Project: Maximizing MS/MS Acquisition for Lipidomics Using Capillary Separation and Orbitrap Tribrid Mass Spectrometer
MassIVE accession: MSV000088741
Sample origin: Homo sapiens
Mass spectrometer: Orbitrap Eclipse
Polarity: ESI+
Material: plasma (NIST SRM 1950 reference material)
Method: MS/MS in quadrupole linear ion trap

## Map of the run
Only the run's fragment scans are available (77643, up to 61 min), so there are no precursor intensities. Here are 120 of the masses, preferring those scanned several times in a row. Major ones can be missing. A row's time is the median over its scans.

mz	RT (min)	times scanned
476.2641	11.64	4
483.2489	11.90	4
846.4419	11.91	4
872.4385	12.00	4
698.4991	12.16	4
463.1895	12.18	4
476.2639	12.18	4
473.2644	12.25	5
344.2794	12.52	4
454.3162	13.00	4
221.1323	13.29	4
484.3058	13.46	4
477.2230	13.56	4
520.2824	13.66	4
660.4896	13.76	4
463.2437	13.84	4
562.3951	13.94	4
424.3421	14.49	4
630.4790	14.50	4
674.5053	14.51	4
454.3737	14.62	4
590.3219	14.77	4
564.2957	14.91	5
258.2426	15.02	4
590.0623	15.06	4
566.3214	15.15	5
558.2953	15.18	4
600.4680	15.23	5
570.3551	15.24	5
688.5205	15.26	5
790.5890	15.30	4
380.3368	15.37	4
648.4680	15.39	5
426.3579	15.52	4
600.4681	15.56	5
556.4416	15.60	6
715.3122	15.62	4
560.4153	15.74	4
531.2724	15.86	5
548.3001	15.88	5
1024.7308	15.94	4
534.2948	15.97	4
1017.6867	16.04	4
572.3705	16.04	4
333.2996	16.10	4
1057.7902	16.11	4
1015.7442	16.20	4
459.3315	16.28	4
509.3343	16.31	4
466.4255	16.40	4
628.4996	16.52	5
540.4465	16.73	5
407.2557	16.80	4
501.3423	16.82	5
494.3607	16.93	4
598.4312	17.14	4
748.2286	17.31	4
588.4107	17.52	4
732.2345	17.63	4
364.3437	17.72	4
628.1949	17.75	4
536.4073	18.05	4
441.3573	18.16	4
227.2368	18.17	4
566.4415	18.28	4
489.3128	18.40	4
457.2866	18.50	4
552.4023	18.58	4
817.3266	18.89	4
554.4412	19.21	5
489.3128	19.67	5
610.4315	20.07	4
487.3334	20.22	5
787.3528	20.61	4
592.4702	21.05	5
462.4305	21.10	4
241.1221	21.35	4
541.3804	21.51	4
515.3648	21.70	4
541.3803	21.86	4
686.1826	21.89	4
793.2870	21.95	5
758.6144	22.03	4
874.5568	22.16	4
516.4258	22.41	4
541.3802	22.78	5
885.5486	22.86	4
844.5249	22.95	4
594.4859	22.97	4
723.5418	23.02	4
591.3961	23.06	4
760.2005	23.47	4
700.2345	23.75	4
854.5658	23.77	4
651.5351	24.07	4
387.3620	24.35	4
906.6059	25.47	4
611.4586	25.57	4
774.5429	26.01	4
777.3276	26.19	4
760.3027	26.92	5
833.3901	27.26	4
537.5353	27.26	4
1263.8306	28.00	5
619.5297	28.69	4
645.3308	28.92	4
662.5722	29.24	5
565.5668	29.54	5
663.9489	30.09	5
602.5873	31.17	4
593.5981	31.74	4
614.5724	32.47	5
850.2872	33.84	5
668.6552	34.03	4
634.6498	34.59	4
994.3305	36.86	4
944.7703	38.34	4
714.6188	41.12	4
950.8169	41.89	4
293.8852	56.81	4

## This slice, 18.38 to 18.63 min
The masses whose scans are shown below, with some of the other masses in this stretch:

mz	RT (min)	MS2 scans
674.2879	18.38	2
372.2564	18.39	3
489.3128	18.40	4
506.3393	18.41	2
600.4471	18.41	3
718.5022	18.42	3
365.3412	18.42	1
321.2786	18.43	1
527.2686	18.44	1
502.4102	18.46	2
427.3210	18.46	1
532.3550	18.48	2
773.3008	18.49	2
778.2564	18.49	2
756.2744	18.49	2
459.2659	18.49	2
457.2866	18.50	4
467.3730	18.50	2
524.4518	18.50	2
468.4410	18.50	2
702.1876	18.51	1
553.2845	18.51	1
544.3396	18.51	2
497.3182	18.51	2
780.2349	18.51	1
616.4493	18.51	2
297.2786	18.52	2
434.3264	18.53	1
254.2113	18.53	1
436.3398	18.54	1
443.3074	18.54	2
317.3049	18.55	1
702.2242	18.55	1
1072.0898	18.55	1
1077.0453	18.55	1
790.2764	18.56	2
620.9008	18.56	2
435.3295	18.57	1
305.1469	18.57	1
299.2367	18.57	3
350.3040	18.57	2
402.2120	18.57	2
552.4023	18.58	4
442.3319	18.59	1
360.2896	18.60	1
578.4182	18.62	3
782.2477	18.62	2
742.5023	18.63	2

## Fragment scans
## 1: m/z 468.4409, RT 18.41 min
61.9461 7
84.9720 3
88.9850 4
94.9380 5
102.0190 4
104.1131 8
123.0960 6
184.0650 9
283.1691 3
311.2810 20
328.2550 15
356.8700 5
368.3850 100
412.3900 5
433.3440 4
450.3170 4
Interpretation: Ion formula C29H58NO3+; adduct and structure open. This scan alone may not settle the call.

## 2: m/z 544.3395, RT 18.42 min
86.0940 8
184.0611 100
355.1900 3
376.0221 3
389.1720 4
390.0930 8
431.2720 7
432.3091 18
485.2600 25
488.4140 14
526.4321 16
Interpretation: Ion formula C28H51NO7P+; adduct and structure open. This scan alone may not settle the call.

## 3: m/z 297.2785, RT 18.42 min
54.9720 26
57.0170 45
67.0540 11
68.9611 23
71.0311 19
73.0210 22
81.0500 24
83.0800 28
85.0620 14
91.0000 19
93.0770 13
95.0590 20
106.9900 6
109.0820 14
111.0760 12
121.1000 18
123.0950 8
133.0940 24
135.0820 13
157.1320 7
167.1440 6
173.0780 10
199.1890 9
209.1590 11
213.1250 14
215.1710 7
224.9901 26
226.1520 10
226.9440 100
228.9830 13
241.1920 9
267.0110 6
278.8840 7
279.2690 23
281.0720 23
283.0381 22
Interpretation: Best ion formula, uncertain: C19H37O2+. Much of the strong signal is not assigned to this ion.

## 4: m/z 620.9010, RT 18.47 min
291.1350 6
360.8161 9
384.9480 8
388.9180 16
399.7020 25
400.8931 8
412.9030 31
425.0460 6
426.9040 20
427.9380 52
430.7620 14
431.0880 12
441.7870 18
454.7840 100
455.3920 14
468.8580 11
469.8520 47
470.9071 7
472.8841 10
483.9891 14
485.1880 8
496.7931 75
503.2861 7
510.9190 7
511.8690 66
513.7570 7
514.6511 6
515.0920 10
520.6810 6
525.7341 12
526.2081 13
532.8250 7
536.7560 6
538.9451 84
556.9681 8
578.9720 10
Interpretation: Likely inorganic or metal-containing ion.

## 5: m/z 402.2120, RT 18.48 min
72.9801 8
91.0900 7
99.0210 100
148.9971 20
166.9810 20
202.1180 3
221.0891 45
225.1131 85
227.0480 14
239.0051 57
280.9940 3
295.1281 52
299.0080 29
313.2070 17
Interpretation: Likely siloxane background ion. This scan alone may not settle the call.

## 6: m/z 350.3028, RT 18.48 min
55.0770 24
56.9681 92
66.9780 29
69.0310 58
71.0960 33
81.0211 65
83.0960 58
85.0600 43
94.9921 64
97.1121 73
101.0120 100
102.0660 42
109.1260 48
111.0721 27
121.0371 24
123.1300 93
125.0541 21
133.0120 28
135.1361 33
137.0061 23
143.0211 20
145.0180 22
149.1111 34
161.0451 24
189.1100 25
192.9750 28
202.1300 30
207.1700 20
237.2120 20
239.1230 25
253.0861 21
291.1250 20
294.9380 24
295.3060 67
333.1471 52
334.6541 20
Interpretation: Best ion formula, uncertain: C20H41NNaO2+. Another ion of the same compound would help confirm this. Much of the strong signal is not assigned to this ion.

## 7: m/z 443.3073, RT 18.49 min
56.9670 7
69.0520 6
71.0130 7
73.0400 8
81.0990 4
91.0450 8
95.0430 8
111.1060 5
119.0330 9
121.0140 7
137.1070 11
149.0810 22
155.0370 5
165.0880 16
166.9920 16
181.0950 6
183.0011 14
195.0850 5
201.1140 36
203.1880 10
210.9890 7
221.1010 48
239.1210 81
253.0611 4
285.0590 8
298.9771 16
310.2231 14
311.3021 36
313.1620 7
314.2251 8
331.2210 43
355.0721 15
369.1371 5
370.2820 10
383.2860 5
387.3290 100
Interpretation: Unassigned.

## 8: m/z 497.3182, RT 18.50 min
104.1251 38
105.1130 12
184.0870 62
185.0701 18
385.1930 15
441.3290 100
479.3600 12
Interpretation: Best ion formula, uncertain: C31H46O3P+. Another ion of the same compound would help confirm this.

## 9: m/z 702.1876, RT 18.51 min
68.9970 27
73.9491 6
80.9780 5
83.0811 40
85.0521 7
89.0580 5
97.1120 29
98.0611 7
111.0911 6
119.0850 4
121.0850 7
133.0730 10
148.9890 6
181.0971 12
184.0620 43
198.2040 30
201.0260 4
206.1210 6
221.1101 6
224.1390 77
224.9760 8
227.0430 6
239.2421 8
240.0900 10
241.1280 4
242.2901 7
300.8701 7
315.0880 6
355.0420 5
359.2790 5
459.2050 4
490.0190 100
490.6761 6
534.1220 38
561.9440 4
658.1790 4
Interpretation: No confident match or formula.

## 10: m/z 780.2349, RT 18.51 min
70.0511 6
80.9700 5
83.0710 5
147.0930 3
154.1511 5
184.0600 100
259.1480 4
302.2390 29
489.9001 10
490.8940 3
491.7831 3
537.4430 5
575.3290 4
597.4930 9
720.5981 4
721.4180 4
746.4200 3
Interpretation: Best ion formula, uncertain: C35H42NO19+.
Fragment ions: 184.0600 C8H10NO4+

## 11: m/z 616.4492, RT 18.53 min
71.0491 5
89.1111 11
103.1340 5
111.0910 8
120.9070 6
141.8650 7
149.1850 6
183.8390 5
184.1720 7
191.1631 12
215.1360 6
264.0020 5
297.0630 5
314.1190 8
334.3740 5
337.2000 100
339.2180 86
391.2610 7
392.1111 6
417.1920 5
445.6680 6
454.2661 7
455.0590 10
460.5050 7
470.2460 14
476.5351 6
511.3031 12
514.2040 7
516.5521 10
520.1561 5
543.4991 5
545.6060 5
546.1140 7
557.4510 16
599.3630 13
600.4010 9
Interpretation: Unassigned.

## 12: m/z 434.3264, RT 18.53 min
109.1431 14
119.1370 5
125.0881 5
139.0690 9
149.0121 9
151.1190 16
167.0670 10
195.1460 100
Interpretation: Best ion formula, uncertain: C26H44NO4+. This scan alone may not settle the call. Much of the strong signal is not assigned to this ion.

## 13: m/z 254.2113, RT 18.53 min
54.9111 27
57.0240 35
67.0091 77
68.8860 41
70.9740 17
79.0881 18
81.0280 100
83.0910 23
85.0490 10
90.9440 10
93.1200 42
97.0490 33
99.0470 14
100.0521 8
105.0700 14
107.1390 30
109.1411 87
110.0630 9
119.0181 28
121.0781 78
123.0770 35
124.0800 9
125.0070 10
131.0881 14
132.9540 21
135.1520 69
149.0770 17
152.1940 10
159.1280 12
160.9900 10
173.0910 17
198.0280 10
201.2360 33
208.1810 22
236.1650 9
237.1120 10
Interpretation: Best ion formula, uncertain: C15H28NO2+. Much of the strong signal is not assigned to this ion.

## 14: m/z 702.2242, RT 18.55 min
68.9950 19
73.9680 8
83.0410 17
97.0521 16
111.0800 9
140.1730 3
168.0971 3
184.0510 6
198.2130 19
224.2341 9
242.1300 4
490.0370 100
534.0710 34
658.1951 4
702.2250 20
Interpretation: Unassigned.

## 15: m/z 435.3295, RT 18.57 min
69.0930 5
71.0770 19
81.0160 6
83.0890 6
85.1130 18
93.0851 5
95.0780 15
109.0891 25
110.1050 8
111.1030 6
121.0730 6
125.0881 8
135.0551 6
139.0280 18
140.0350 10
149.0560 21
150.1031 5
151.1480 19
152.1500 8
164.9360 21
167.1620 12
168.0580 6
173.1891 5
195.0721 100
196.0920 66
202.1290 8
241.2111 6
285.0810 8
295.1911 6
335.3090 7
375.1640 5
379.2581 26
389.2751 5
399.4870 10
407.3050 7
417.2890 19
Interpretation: No annotation.

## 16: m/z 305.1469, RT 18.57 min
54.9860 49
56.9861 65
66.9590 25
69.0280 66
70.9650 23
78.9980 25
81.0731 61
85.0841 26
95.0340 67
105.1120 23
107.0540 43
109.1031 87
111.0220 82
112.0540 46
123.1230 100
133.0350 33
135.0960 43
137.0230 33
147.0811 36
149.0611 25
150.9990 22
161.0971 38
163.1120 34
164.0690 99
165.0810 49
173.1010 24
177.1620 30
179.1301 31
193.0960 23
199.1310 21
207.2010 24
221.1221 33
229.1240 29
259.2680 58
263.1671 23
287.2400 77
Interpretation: Best ion formula, uncertain: C14H22N2NaO4+. Another ion of the same compound would help confirm this.

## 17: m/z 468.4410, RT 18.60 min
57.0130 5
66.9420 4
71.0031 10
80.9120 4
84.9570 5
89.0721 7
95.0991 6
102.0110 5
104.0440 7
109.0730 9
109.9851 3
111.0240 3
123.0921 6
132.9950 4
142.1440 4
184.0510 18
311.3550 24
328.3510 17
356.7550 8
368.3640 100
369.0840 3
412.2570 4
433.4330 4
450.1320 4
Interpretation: Best ion formula, uncertain: C29H58NO3+.

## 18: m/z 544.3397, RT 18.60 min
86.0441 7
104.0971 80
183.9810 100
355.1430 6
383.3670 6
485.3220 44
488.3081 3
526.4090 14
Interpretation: Best ion formula, uncertain: C28H51NO7P+. This scan alone may not settle the call.

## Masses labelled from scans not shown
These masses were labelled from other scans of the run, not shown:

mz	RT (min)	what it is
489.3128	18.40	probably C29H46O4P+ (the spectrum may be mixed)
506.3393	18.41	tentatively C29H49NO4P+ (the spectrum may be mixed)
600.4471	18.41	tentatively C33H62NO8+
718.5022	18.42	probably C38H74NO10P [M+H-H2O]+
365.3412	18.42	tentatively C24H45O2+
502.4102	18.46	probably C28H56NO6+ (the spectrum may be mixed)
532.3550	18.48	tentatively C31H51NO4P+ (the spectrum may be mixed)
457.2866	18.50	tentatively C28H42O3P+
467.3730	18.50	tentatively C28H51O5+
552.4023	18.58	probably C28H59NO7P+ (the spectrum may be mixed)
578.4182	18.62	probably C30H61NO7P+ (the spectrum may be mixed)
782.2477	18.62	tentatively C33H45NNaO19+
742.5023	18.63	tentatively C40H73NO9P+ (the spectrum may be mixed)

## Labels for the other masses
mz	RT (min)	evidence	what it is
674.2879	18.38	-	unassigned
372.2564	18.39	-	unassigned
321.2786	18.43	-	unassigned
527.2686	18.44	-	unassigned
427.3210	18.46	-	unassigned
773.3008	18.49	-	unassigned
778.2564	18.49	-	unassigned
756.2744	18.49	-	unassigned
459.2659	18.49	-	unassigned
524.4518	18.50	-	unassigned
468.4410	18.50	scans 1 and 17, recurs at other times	probably C29H58NO3+ (perhaps background, or a peak's tail)
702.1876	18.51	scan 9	unassigned
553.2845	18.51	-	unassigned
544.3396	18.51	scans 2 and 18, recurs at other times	probably C28H51NO7P+ (perhaps background, or a peak's tail)
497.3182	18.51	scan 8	tentatively C31H46O3P+
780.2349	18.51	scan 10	tentatively C35H42NO19+
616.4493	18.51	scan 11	unassigned
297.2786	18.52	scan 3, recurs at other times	tentatively C19H37O2+ (the spectrum may be mixed) (perhaps background, or a peak's tail)
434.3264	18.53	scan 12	tentatively C26H44NO4+ (the spectrum may be mixed)
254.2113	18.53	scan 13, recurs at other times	tentatively C15H28NO2+ (the spectrum may be mixed) (perhaps background, or a peak's tail)
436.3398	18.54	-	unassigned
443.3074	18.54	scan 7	unassigned
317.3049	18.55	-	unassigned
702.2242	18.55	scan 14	unassigned
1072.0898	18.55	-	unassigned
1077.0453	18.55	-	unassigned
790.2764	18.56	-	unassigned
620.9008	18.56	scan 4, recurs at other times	probably an inorganic or metal-containing ion (perhaps background, or a peak's tail)
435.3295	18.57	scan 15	unassigned
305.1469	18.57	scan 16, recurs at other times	tentatively C14H22N2NaO4+ (perhaps background, or a peak's tail)
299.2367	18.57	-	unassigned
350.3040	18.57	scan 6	tentatively C20H41NNaO2+ (the spectrum may be mixed)
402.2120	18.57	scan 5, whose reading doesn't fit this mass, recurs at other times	unassigned (perhaps background, or a peak's tail)
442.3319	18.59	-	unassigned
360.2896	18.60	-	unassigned